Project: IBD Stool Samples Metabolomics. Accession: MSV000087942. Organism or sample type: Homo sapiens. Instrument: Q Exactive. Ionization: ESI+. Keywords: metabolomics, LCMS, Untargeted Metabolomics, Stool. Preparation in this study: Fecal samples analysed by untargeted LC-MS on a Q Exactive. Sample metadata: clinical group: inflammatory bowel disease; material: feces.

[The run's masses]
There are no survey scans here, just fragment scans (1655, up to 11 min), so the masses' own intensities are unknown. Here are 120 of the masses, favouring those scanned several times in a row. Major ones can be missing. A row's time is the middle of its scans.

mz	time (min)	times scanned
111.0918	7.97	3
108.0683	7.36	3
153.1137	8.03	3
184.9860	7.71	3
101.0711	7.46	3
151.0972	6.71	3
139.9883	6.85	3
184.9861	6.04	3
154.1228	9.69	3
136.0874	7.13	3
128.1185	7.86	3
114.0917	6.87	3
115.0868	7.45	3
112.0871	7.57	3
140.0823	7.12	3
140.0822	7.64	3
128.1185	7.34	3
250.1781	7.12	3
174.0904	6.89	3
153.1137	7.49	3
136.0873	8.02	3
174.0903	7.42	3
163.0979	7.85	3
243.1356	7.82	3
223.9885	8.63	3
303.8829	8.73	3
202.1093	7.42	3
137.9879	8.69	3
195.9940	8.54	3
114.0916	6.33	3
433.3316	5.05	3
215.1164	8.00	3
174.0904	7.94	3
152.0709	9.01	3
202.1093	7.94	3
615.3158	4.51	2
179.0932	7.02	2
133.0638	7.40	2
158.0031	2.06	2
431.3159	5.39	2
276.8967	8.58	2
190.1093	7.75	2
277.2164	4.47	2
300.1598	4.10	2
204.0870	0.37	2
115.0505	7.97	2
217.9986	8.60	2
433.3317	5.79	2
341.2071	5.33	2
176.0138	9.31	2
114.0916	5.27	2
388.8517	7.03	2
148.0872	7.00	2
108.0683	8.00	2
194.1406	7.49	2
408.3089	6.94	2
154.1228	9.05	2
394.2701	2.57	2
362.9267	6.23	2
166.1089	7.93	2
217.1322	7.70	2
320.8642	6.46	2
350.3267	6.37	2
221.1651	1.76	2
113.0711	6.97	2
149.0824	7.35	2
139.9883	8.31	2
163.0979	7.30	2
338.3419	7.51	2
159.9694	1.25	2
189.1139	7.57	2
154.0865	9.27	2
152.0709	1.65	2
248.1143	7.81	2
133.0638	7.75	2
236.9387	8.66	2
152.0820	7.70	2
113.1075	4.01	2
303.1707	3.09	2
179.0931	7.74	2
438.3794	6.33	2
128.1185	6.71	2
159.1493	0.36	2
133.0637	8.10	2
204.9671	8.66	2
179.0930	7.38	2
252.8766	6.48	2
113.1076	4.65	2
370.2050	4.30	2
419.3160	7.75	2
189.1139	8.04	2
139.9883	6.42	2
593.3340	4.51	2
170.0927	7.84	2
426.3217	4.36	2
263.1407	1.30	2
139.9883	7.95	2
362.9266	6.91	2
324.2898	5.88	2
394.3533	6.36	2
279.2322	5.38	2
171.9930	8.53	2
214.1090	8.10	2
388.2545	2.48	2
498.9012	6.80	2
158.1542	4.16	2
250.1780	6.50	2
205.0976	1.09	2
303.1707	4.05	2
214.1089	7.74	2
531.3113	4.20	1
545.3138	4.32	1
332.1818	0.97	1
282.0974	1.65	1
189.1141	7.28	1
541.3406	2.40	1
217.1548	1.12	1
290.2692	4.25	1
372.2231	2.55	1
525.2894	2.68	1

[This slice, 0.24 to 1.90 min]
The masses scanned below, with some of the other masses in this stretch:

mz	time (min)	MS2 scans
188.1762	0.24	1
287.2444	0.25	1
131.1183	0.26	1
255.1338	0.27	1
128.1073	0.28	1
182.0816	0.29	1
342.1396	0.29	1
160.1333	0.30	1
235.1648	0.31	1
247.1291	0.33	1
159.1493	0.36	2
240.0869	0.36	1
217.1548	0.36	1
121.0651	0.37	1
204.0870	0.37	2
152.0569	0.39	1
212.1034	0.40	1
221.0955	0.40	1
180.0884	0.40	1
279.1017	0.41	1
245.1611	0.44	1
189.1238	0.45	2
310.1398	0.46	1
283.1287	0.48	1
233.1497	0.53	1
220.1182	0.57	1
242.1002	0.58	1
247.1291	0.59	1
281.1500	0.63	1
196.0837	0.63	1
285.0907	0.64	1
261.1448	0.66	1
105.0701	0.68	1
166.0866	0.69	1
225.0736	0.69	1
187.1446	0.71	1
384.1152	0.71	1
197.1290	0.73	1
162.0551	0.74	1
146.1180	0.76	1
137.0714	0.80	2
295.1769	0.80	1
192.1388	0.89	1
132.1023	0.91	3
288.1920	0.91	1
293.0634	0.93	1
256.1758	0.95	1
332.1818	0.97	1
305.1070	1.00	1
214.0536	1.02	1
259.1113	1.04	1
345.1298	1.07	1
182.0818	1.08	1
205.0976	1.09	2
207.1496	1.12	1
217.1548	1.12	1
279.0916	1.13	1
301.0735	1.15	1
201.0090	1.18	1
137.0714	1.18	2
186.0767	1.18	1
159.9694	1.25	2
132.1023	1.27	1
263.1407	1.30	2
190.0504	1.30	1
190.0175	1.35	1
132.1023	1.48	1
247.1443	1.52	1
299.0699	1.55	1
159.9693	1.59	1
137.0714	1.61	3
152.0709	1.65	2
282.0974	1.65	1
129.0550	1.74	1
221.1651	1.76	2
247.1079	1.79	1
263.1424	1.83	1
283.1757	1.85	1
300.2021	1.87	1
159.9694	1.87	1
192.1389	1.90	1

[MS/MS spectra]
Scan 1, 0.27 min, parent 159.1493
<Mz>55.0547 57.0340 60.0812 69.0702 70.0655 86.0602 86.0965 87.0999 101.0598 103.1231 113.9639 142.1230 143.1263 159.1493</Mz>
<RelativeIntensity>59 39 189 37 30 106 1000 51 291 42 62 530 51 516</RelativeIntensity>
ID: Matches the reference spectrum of C3:0 Cadaverine. Formula C8H18N2O, ion [M+H]+, structure CCC(=O)NCCCCCN. No standard was run, so an isomer is possible.
Peak assignments: 55.0547: C4H7+ | 57.0340: C3H5O+ | 60.0812: C3H10N+ (loss of C5H9NO) | 69.0702: C5H9+ (loss of C3H10N2O) | 70.0655: C4H8N+ (loss of C4H11NO) | 86.0602: C4H8NO+ (piece *CNC(=O)CC) | 86.0965: C5H12N+ (piece *CCCCCN) | 103.1231: C5H15N2+ (piece *NCCCCCN) | 142.1230: C8H16NO+ (loss of NH3) | 159.1493: precursor

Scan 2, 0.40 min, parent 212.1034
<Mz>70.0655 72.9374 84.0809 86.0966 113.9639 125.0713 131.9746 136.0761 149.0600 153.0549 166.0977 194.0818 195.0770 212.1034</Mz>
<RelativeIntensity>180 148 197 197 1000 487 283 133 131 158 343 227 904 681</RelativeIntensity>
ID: Ion C9H14N3O3+, likely [M+H]+ of C9H13N3O3; structure open. This scan alone may not settle the call. Estimated probability 0.73.
Peak assignments: 70.0655: C4H8N+ | 84.0809: C5H10N+ | 86.0966: C5H12N+ | 125.0713: C6H9N2O+ (loss of C3H5NO2) | 136.0761: C8H10NO+ (loss of CH4N2O2) | 153.0549: C8H9O3+ (loss of CH5N3) | 166.0977: C8H12N3O+ (loss of CH2O2) | 195.0770: C9H11N2O3+ (loss of NH3) | 212.1034: precursor

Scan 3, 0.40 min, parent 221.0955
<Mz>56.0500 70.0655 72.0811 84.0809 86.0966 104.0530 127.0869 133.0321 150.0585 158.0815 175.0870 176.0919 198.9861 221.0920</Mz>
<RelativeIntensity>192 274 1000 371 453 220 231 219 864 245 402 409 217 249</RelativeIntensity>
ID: Tentatively Alanyl-methionine, CSCCC(NC(=O)C(C)N)C(=O)O or a related isomer (C8H16N2O3S, [M+H]+). Estimated probability 0.68. Class: Carboxylic acids and derivatives.
Peak assignments: 56.0500: C3H6N+ | 70.0655: C4H8N+ | 72.0811: C4H10N+ | 84.0809: C5H10N+ | 86.0966: C5H12N+ | 104.0530: C4H10NS+ | 127.0869: C6H11N2O+ (loss of C2H6O2S) | 133.0321: C5H9O2S+ (loss of C3H8N2O) | 150.0585: C5H12NO2S+ (loss of C3H5NO) | 158.0815: C7H12NO3+ (loss of CH5NS)

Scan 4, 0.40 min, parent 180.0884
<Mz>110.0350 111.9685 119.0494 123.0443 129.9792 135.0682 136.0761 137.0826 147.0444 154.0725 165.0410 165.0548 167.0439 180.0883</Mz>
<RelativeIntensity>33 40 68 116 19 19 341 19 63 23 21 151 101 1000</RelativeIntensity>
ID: Tentative composition C7H10N5O+.

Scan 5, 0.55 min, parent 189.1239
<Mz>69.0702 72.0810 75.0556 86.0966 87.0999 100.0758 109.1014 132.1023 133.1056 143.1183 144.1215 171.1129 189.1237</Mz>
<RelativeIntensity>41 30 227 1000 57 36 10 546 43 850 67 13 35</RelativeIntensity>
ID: Ion C8H17N2O3+, likely [M+H]+ of C8H16N2O3; structure open. Estimated probability 0.96. Class: Carboxylic acids and derivatives.
Peak assignments: 69.0702: C5H9+ | 75.0556: C2H7N2O+ | 86.0966: C5H12N+ | 132.1023: C6H14NO2+ (loss of C2H3NO) | 143.1183: C7H15N2O+ (loss of CH2O2) | 189.1237: precursor
Chance of each structure for C8H16N2O3 [M+H]+: 0.15 Gly-Ile, CCC(C)C(NC(=O)CN)C(=O)O | 0.12 Gly-Leu, CC(C)CC(NC(=O)CN)C(=O)O | 0.73 other

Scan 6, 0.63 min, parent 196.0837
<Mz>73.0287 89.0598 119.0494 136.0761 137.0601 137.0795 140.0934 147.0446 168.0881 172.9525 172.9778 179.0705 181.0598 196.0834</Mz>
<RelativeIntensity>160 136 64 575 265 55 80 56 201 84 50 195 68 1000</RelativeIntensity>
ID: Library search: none. Formula: undetermined. Precursor loses CO to 168.0881. Low-mass fragments fit 168.0881 C6H10N5O+, 140.0934 C5H10N5+, 137.0601 C8H9O2+, 136.0761 C8H10NO+, 89.0598 C4H9O2+, 73.0287 C3H5O2+.

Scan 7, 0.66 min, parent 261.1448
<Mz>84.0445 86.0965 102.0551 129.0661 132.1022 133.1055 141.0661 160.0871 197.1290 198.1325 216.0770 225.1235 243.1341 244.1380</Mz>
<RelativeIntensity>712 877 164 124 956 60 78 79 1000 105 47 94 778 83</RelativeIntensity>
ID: Ion C11H21N2O5+, likely [M+H]+ of C11H20N2O5; structure open. Estimated probability 0.98. Class: Carboxylic acids and derivatives.
Peak assignments: 84.0445: C4H6NO+ | 86.0965: C5H12N+ | 102.0551: C4H8NO2+ | 129.0661: C5H9N2O2+ | 132.1022: C6H14NO2+ | 141.0661: C6H9N2O2+ | 197.1290: C10H17N2O2+ (loss of CH2O2 + H2O) | 225.1235: C11H17N2O3+ (loss of 2 H2O) | 243.1341: C11H19N2O4+ (loss of H2O)
Chance of each structure for C11H20N2O5 [M+H]+: 0.43 glutamylisoleucine, CCC(C)C(NC(=O)C(N)CCC(=O)O)C(=O)O | 0.03 Glu-Leu, CC(C)CC(NC(=O)C(N)CCC(=O)O)C(=O)O | 0.03 gamma-Glu-Ile, CCC(C)C(NC(=O)CCC(N)C(=O)O)C(=O)O | 0.51 other

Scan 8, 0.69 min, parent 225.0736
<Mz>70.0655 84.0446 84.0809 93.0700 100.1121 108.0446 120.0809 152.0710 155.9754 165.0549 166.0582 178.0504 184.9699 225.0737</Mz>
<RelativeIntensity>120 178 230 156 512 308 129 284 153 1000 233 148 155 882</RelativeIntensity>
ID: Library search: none. Formula: undetermined. Low-mass fragments fit 152.0710 C8H10NO2+, 120.0809 C8H10N+, 108.0446 C6H6NO+, 93.0700 C7H9+, 84.0446 C4H6NO+, 70.0655 C4H8N+.

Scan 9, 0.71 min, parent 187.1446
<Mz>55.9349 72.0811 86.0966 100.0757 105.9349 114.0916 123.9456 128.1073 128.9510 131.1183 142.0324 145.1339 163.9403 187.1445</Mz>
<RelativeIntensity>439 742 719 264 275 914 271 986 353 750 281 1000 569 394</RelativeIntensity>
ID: Likely N-(5-acetamidopentyl)acetamide, CC(=O)NCCCCCNC(C)=O (C9H18N2O2, [M+H]+). Estimated probability 0.90.
Peak assignments: 72.0811: C4H10N+ | 86.0966: C5H12N+ | 100.0757: C5H10NO+ (piece *CCCNC(C)=O) | 114.0916: C6H12NO+ (piece *CCCCNC(C)=O) | 128.1073: C7H14NO+ (piece *CCCCCNC(C)=O) | 131.1183: C6H15N2O+ (loss of C3H4O) | 145.1339: C7H17N2O+ (loss of C2H2O) | 187.1445: precursor
Chance of each structure for C9H18N2O2 [M+H]+: 0.90 N-(5-acetamidopentyl)acetamide, CC(=O)NCCCCCNC(C)=O | 0.10 other

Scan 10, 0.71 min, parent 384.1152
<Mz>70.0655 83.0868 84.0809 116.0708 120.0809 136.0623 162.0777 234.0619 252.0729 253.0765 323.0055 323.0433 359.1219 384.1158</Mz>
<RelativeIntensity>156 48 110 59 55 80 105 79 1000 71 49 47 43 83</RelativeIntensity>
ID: Likely S-N6-succinyladenosine, O=C(O)CC(Nc1ncnc2c1ncn2C1OC(CO)C(O)C1O)C(=O)O (C14H17N5O8, [M+H]+). Estimated probability 0.89. Class: Purine nucleosides.
Peak assignments: 70.0655: C4H8N+ | 84.0809: C5H10N+ | 116.0708: C5H10NO2+ | 120.0809: C8H10N+ | 136.0623: C5H6N5+ protonated adenine | 162.0777: C7H8N5+ | 252.0729: C9H10N5O4+ (piece *n1cnc2c(NC(CC(=O)O)C(=O)O)ncnc21) | 384.1158: precursor
Chance of each structure for C14H17N5O8 [M+H]+: 0.89 S-N6-succinyladenosine, O=C(O)CC(Nc1ncnc2c1ncn2C1OC(CO)C(O)C1O)C(=O)O | 0.11 other

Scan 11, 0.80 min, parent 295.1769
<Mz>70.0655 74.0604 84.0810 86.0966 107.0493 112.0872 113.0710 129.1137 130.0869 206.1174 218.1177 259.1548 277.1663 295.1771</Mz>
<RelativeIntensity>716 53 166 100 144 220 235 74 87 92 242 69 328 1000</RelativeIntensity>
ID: Ion C14H23N4O3+, likely [M+H]+ of C14H22N4O3; structure open. This scan alone may not settle the call. Estimated probability 0.80.
Peak assignments: 70.0655: C4H8N+ | 74.0604: C3H8NO+ | 84.0810: C5H10N+ | 86.0966: C5H12N+ | 107.0493: C7H7O+ | 112.0872: C5H10N3+ | 113.0710: C5H9N2O+ | 129.1137: C5H13N4+ | 130.0869: C6H12NO2+ | 206.1174: C12H16NO2+ (loss of C2H7N3O) | 218.1177: C13H16NO2+ (loss of CH7N3O) | 259.1548: C14H19N4O+ (loss of 2 H2O) | 277.1663: C14H21N4O2+ (loss of H2O) | 295.1771: precursor
Chance of each structure for C14H22N4O3 [M+H]+: 0.13 N=C(N)NCCCCNC(=O)CCc1cc(O)cc(O)c1 (in silico) | 0.87 other

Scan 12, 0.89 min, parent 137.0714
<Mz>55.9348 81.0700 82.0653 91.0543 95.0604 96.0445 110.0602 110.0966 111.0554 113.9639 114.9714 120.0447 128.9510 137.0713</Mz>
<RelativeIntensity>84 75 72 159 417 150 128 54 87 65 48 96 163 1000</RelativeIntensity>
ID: The ion is C7H9N2O+. Estimated probability 0.91.
Peak assignments: 81.0700: C6H9+ (loss of CN2O) | 82.0653: C5H8N+ (loss of C2HNO) | 95.0604: C5H7N2+ (loss of C2H2O) | 96.0445: C5H6NO+ (loss of C2H3N) | 110.0602: C6H8NO+ (loss of HCN) | 111.0554: C5H7N2O+ (loss of C2H2) | 120.0447: C7H6NO+ (loss of NH3) | 137.0713: precursor

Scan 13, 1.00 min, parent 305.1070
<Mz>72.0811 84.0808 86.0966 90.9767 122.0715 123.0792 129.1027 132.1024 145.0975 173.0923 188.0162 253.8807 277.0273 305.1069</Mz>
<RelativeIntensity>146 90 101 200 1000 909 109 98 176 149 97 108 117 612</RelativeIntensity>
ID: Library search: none. Formula candidates: C14H17N4O2S+, score 0.59. If right, neutral C14H16N4O2S, [M+H]+. Under C14H17N4O2S+: peaks explained: 188.0162 C10H6NOS+, 145.0975 C6H13N2O2+, 129.1027 C6H13N2O+, 122.0715 C6H8N3+, 86.0966 C5H12N+, 84.0808 C5H10N+, 72.0811 C4H10N+.

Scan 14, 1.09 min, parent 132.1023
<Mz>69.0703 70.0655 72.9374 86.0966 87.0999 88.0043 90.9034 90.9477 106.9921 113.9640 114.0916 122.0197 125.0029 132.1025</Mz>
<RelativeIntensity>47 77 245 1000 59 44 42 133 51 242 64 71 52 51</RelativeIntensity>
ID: Ion C6H14NO2+, likely [M+H]+ of C6H13NO2; structure open. Estimated probability 0.98. Class: Carboxylic acids and derivatives.
Peak assignments: 69.0703: C5H9+ (loss of CH5NO2) | 70.0655: C4H8N+ (loss of C2H6O2) | 86.0966: C5H12N+ (loss of CH2O2) | 114.0916: C6H12NO+ (loss of H2O) | 132.1025: precursor
Chance of each structure for C6H13NO2 [M+H]+: 0.29 Leucine, CC(C)CC(N)C(=O)O | 0.12 Isoleucine, CCC(C)C(N)C(=O)O | 0.05 Norleucine, CCCCC(N)C(=O)O | 0.54 other

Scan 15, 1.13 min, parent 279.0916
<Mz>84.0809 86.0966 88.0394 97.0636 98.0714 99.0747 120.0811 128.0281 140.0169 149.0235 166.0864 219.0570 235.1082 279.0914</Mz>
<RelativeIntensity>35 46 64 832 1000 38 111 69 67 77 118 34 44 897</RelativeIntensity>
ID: Tentative composition C12H15N4O2S+. Estimated probability 0.76.
Peak assignments: 88.0394: C3H6NO2+ | 98.0714: C4H8N3+ | 120.0811: C8H10N+ | 128.0281: C4H6N3S+ | 140.0169: C6H6NOS+ | 166.0864: C9H12NO2+ | 279.0914: precursor

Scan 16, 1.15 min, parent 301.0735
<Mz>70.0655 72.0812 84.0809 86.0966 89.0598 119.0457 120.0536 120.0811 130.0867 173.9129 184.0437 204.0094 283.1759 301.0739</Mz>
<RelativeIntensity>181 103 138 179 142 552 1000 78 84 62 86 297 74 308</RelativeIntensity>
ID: Tentative composition C12H14N4NaO2S+. This ion alone may not settle the call. Estimated probability 0.75.
Peak assignments: 70.0655: C4H8N+ | 72.0812: C4H10N+ | 84.0809: C5H10N+ | 120.0536: C4H7N3Na+ | 120.0811: C8H10N+ | 130.0867: C6H12NO2+ | 184.0437: C8H10NO2S+ | 204.0094: C8H7NNaO2S+ (loss of C4H7N3) | 301.0739: precursor

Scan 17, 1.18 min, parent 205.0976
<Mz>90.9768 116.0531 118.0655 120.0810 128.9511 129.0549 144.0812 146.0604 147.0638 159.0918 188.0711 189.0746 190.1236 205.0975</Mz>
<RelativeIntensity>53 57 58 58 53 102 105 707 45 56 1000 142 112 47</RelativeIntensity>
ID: C11H12N2O2, [M+H]+: Tryptophan or an isomer (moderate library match). OC(=O)C(N)Cc1c[nH]c2ccccc12 Could also be O=C(O)CNCc1c[nH]c2ccccc12.
Peak assignments: 118.0655: C8H8N+ (loss of C3H5NO2) | 144.0812: C10H10N+ (loss of CH3NO2) | 146.0604: C9H8NO+ (loss of C2H5NO) | 159.0918: C10H11N2+ (loss of CH2O2) | 188.0711: C11H10NO2+ (loss of NH3) | 205.0975: precursor

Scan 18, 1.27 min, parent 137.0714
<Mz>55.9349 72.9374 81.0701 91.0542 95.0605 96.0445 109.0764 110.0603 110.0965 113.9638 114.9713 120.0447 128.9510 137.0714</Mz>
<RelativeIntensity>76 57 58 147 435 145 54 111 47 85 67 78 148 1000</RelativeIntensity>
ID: The ion is C7H9N2O+. Estimated probability 0.91.
Peak assignments: 81.0701: C6H9+ (loss of CN2O) | 95.0605: C5H7N2+ (loss of C2H2O) | 96.0445: C5H6NO+ (loss of C2H3N) | 109.0764: C6H9N2+ (loss of CO) | 110.0603: C6H8NO+ (loss of HCN) | 120.0447: C7H6NO+ (loss of NH3) | 137.0714: precursor

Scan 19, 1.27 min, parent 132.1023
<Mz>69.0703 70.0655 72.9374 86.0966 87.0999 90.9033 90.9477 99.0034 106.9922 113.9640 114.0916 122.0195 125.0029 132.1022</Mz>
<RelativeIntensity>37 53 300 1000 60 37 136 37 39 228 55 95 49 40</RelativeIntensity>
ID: Ion C6H14NO2+, likely [M+H]+ of C6H13NO2; structure open. Estimated probability 0.98. Class: Carboxylic acids and derivatives.
Peak assignments: 70.0655: C4H8N+ (loss of C2H6O2) | 86.0966: C5H12N+ (loss of CH2O2) | 114.0916: C6H12NO+ (loss of H2O) | 132.1022: precursor
Chance of each structure for C6H13NO2 [M+H]+: 0.29 Leucine, CC(C)CC(N)C(=O)O | 0.12 Isoleucine, CCC(C)C(N)C(=O)O | 0.05 Norleucine, CCCCC(N)C(=O)O | 0.54 other

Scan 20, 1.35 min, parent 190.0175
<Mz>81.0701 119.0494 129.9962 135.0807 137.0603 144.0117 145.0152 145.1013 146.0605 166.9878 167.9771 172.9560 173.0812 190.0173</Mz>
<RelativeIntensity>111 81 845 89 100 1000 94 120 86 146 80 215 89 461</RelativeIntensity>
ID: Tentative composition C6H8NO4S+. The call may need more than this one scan. Estimated probability 0.71.
Peak assignments: 129.9962: C4H4NO2S+ (loss of C2H4O2) | 144.0117: C5H6NO2S+ (loss of CH2O2) | 190.0173: precursor
Chance of each structure for C6H7NO4S [M+H]+: 0.08 COC(=O)C1=NC(C(=O)O)CS1 (in silico) | 0.06 Lanthionine ketimine, O=C(O)C1=NC(C(=O)O)CSC1 | 0.06 O=C(O)CC1N=C(C(=O)O)CS1 | 0.80 other

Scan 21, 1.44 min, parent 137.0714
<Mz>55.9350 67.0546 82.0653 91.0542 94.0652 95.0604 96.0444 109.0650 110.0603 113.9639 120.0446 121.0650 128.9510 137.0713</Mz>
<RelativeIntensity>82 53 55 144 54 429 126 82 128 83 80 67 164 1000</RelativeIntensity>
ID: The ion is C7H9N2O+. Estimated probability 0.91.
Peak assignments: 67.0546: C5H7+ (loss of C2H2N2O) | 82.0653: C5H8N+ (loss of C2HNO) | 94.0652: C6H8N+ (loss of HNCO) | 95.0604: C5H7N2+ (loss of C2H2O) | 96.0444: C5H6NO+ (loss of C2H3N) | 110.0603: C6H8NO+ (loss of HCN) | 120.0446: C7H6NO+ (loss of NH3) | 137.0713: precursor

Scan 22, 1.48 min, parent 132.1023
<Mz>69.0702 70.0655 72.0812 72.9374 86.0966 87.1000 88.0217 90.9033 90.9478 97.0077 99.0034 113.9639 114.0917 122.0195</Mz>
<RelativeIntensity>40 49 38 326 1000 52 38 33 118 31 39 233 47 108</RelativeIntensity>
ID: Ion C6H14NO2+, likely [M+H]+ of C6H13NO2; structure open. Estimated probability 0.99.
Peak assignments: 69.0702: C5H9+ (loss of CH5NO2) | 70.0655: C4H8N+ (loss of C2H6O2) | 86.0966: C5H12N+ (loss of CH2O2) | 114.0917: C6H12NO+ (loss of H2O)
Chance of each structure for C6H13NO2 [M+H]+: 0.29 Leucine, CC(C)CC(N)C(=O)O | 0.12 Isoleucine, CCC(C)C(N)C(=O)O | 0.05 Norleucine, CCCCC(N)C(=O)O | 0.54 other

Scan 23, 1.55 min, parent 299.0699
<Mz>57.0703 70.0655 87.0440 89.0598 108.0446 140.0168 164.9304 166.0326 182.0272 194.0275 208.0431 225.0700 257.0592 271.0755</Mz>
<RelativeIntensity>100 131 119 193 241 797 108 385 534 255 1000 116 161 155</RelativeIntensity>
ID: Ion C12H15N2O5S+, likely [M+H]+ of C12H14N2O5S; structure open. Estimated probability 0.95.
Peak assignments: 57.0703: C4H9+ | 70.0655: C4H8N+ | 87.0440: C4H7O2+ | 89.0598: C4H9O2+ | 108.0446: C6H6NO+ | 140.0168: C6H6NOS+ | 166.0326: C8H8NOS+ | 182.0272: C8H8NO2S+ | 194.0275: C9H8NO2S+ | 208.0431: C10H10NO2S+ (loss of C2H5NO3) | 225.0700: C10H13N2O2S+ (loss of C2H2O3) | 257.0592: C10H13N2O4S+ (loss of C2H2O) | 271.0755: C11H15N2O4S+ (loss of CO)
Chance of each structure for C12H14N2O5S [M+H]+: 0.21 CC(=O)Nc1ccc(O)c(SCC(NC=O)C(=O)O)c1 (in silico) | 0.79 other

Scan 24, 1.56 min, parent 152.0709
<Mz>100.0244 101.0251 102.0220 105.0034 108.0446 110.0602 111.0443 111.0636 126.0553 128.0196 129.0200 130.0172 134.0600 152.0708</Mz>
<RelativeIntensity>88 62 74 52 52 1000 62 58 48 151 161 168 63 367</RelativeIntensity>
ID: Best structure, with high confidence: Acetaminophen, CC(=O)Nc1ccc(O)cc1 (C8H9NO2, [M+H]+). Estimated probability 0.91. Class: Phenols.
Peak assignments: 108.0446: C6H6NO+ (loss of C2H4O) | 110.0602: C6H8NO+ (loss of C2H2O) | 111.0443: C6H7O2+ (loss of C2H3N) | 126.0553: C6H8NO2+ (loss of C2H2) | 134.0600: C8H8NO+ (loss of H2O) | 152.0708: precursor
Chance of each structure for C8H9NO2 [M+H]+: 0.91 Acetaminophen, CC(=O)Nc1ccc(O)cc1 | 0.09 other

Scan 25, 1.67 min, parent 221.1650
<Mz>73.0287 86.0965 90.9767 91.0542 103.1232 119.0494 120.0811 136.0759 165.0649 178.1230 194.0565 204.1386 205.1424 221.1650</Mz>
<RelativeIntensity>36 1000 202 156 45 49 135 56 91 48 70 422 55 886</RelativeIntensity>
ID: Ion C13H21N2O+, likely [M+H]+ of C13H20N2O; structure open. Estimated probability 0.98. Class: Benzene and substituted derivatives.
Peak assignments: 86.0965: C5H12N+ | 91.0542: C7H7+ | 103.1232: C5H15N2+ | 119.0494: C8H7O+ | 120.0811: C8H10N+ | 136.0759: C8H10NO+ (loss of C5H11N) | 178.1230: C11H16NO+ (loss of C2H5N) | 204.1386: C13H18NO+ (loss of NH3) | 221.1650: precursor
Chance of each structure for C13H20N2O [M+H]+: 0.22 N-(5-aminopentyl)-2-phenylacetamide, NCCCCCNC(=O)Cc1ccccc1 (in silico) | 0.78 other

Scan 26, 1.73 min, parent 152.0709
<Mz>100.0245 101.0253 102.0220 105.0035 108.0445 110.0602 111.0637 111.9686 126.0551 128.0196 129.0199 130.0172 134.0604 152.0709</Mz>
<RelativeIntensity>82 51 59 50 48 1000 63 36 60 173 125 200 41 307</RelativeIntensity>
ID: Best structure, with high confidence: Acetaminophen, CC(=O)Nc1ccc(O)cc1 (C8H9NO2, [M+H]+). Estimated probability 0.91. Class: Phenols.
Peak assignments: 108.0445: C6H6NO+ (loss of C2H4O) | 110.0602: C6H8NO+ (loss of C2H2O) | 126.0551: C6H8NO2+ (loss of C2H2) | 134.0604: C8H8NO+ (loss of H2O) | 152.0709: precursor
Chance of each structure for C8H9NO2 [M+H]+: 0.91 Acetaminophen, CC(=O)Nc1ccc(O)cc1 | 0.09 other

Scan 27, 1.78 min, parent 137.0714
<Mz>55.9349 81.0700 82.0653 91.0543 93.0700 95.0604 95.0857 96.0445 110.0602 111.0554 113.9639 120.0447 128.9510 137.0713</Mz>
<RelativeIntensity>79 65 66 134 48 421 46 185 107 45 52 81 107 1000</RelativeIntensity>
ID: The ion is C7H9N2O+. Estimated probability 0.91.
Peak assignments: 81.0700: C6H9+ (loss of CN2O) | 82.0653: C5H8N+ (loss of C2HNO) | 95.0604: C5H7N2+ (loss of C2H2O) | 96.0445: C5H6NO+ (loss of C2H3N) | 110.0602: C6H8NO+ (loss of HCN) | 111.0554: C5H7N2O+ (loss of C2H2) | 120.0447: C7H6NO+ (loss of NH3) | 137.0713: precursor

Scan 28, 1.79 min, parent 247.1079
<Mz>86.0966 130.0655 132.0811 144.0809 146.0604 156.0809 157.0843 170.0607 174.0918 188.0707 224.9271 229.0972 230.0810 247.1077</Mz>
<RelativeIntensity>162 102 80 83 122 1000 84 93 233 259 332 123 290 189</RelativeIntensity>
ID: Ion C13H15N2O3+, likely [M+H]+ of C13H14N2O3; structure open. Estimated probability 0.91.
Peak assignments: 130.0655: C9H8N+ | 132.0811: C9H10N+ | 144.0809: C10H10N+ | 146.0604: C9H8NO+ | 156.0809: C11H10N+ (loss of C2H5NO3) | 170.0607: C11H8NO+ (loss of C2H7NO2) | 174.0918: C11H12NO+ (loss of C2H3NO2) | 188.0707: C11H10NO2+ (loss of C2H5NO) | 229.0972: C13H13N2O2+ (loss of H2O) | 230.0810: C13H12NO3+ (loss of NH3) | 247.1077: precursor
Chance of each structure for C13H14N2O3 [M+H]+: 0.43 O=C(O)C1Cc2c([nH]c3ccccc23)C(CO)N1 | 0.04 2-amino-5-(1H-indol-3-yl)-4-oxopentanoic acid, NC(CC(=O)Cc1c[nH]c2ccccc12)C(=O)O | 0.53 other

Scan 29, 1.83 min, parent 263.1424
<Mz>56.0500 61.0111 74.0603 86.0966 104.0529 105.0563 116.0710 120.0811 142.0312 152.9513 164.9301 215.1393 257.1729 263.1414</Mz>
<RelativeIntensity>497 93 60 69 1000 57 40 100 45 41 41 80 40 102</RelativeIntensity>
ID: Ion C11H23N2O3S+, likely [M+H]+ of C11H22N2O3S; structure open. Estimated probability 0.97. Class: Carboxylic acids and derivatives.
Peak assignments: 56.0500: C3H6N+ | 61.0111: C2H5S+ | 74.0603: C3H8NO+ | 86.0966: C5H12N+ | 104.0529: C4H10NS+ | 120.0811: C8H10N+ | 215.1393: C10H19N2O3+ (loss of CH4S) | 263.1414: precursor

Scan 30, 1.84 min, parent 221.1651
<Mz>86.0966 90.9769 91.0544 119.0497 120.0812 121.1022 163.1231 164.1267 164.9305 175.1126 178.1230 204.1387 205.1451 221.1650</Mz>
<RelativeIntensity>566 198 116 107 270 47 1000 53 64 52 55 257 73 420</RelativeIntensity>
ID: Ion C13H21N2O+, likely [M+H]+ of C13H20N2O; structure open. Estimated probability 0.95.
Peak assignments: 86.0966: C5H12N+ | 91.0544: C7H7+ | 119.0497: C8H7O+ | 120.0812: C8H10N+ | 121.1022: C9H13+ | 163.1231: C10H15N2+ (loss of C3H6O) | 175.1126: C12H15O+ (loss of CH6N2) | 178.1230: C11H16NO+ (loss of C2H5N) | 204.1387: C13H18NO+ (loss of NH3) | 221.1650: precursor
Chance of each structure for C13H20N2O [M+H]+: 0.20 N-(5-aminopentyl)-2-phenylacetamide, NCCCCCNC(=O)Cc1ccccc1 (in silico) | 0.80 other

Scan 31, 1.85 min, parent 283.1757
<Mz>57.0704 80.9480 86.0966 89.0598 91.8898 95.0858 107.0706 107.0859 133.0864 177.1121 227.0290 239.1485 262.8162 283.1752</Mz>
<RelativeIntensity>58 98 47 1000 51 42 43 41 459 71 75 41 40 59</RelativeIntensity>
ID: Likely Hexaethylene glycol, OCCOCCOCCOCCOCCOCCO (C12H26O7, [M+H]+). Estimated probability 0.80. Class: Organooxygen compounds.
Peak assignments: 57.0704: C4H9+ | 89.0598: C4H9O2+ (piece *CCOCCO) | 95.0858: C7H11+ | 107.0706: C4H11O3+ (piece *OCCOCCO) | 107.0859: C8H11+ | 133.0864: C6H13O3+ (piece *CCOCCOCCO) | 177.1121: C8H17O4+ (piece *CCOCCOCCOCCO) | 239.1485: C10H23O6+ (loss of C2H4O) | 283.1752: precursor
Chance of each structure for C12H26O7 [M+H]+: 0.80 Hexaethylene glycol, OCCOCCOCCOCCOCCOCCO | 0.20 other

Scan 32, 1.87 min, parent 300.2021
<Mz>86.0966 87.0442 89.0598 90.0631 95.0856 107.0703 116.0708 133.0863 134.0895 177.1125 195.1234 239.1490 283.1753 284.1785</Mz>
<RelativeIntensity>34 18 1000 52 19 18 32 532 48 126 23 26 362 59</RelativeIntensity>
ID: Appears at about the same time as scan 31, and the two masses fit one molecule, C12H26O7, as [M+H]+ there and [M+NH4]+ here. Best structure, with high confidence: Hexaethylene glycol, OCCOCCOCCOCCOCCOCCO (C12H26O7, [M+NH4]+). Estimated probability 0.94. Class: Organooxygen compounds.
Peak assignments: 89.0598: C4H9O2+ (piece *CCOCCO) | 133.0863: C6H13O3+ (piece *CCOCCOCCO) | 283.1753: C12H27O7+ (loss of NH3)
Chance of each structure for C12H26O7 [M+NH4]+: 0.94 Hexaethylene glycol, OCCOCCOCCOCCOCCOCCO | 0.06 other

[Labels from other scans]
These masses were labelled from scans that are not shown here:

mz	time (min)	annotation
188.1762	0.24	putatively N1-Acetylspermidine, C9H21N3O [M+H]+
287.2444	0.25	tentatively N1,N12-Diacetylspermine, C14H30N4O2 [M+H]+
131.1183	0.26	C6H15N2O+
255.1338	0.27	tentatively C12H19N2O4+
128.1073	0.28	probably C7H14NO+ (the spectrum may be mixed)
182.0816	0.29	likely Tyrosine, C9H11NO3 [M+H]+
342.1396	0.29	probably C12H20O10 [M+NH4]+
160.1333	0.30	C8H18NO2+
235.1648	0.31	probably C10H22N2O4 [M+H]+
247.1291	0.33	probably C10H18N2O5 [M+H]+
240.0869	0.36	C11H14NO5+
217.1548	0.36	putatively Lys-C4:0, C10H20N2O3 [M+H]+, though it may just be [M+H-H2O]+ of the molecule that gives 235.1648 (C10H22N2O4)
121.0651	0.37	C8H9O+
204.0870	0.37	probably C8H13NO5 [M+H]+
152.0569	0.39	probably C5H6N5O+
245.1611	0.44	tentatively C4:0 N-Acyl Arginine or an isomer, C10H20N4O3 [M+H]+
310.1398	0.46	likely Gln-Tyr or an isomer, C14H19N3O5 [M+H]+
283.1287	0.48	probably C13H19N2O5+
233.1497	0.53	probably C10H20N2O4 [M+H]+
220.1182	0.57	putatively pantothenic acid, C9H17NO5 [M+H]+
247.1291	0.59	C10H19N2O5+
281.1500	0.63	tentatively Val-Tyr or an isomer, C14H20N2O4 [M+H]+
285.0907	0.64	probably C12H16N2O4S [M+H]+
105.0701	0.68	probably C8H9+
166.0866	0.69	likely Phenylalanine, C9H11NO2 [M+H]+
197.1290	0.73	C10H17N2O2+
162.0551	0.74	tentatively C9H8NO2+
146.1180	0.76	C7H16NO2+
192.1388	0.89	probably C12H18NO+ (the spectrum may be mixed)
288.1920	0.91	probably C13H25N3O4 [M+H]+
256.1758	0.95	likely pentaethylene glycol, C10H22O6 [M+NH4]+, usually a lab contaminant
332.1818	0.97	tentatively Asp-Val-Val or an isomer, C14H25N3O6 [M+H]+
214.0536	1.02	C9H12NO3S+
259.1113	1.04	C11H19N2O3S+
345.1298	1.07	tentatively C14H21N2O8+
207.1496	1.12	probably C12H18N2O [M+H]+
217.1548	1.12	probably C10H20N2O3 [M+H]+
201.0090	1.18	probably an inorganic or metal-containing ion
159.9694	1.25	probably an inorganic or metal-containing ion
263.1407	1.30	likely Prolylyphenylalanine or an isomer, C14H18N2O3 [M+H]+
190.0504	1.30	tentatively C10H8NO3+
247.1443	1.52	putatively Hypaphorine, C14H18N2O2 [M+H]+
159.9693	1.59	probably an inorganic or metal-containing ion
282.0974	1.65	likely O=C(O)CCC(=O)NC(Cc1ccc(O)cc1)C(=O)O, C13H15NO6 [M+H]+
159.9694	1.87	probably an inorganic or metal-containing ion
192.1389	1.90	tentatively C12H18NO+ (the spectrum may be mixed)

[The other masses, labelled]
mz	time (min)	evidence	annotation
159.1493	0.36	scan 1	putatively C3:0 Cadaverine, C8H18N2O [M+H]+
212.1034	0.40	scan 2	probably C9H13N3O3 [M+H]+
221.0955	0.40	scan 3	tentatively Alanyl-methionine or an isomer, C8H16N2O3S [M+H]+
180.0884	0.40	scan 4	tentatively C7H10N5O+
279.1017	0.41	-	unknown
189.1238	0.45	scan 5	probably C8H16N2O3 [M+H]+
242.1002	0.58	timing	probably [M+Na]+ of the molecule that gives 220.1182 (putatively pantothenic acid)
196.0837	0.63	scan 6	unknown
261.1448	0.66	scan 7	probably C11H20N2O5 [M+H]+
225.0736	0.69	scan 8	unknown
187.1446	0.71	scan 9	likely N-(5-acetamidopentyl)acetamide, C9H18N2O2 [M+H]+
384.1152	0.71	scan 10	likely S-N6-succinyladenosine, C14H17N5O8 [M+H]+
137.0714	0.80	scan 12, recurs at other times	C7H9N2O+ (perhaps background, or a peak's tail)
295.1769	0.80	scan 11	probably C14H22N4O3 [M+H]+
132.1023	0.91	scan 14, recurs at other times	probably C6H13NO2 [M+H]+ (perhaps background, or a peak's tail)
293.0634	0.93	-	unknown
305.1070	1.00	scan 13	unknown
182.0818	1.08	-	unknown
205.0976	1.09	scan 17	tentatively Tryptophan or an isomer, C11H12N2O2 [M+H]+
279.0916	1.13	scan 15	tentatively C12H15N4O2S+
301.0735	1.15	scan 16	tentatively C12H14N4NaO2S+
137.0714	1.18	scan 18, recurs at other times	C7H9N2O+ (perhaps background, or a peak's tail)
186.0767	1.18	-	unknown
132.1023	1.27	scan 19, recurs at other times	probably C6H13NO2 [M+H]+ (perhaps background, or a peak's tail)
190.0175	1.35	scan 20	tentatively C6H8NO4S+
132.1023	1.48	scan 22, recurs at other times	probably C6H13NO2 [M+H]+ (perhaps background, or a peak's tail)
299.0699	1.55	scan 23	probably C12H14N2O5S [M+H]+
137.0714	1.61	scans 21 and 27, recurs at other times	C7H9N2O+ (perhaps background, or a peak's tail)
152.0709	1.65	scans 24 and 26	Acetaminophen, C8H9NO2 [M+H]+
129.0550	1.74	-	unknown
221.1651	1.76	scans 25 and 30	probably C13H20N2O [M+H]+
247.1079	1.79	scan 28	probably C13H14N2O3 [M+H]+
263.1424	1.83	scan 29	probably C11H22N2O3S [M+H]+
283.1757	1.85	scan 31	likely Hexaethylene glycol, C12H26O7 [M+H]+, usually a lab contaminant
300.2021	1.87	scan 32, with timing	probably [M+NH4]+ of the molecule that gives 283.1757 (likely Hexaethylene glycol), usually a lab contaminant

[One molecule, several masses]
- At 0.57 min, 2 masses probably come from one molecule, putatively pantothenic acid (C9H17NO5): 220.1182 [M+H]+ and 242.1002 [M+Na]+.
- At 1.85 min, 2 masses probably come from one molecule, likely Hexaethylene glycol (C12H26O7), usually a lab contaminant: 283.1757 [M+H]+ and 300.2021 [M+NH4]+.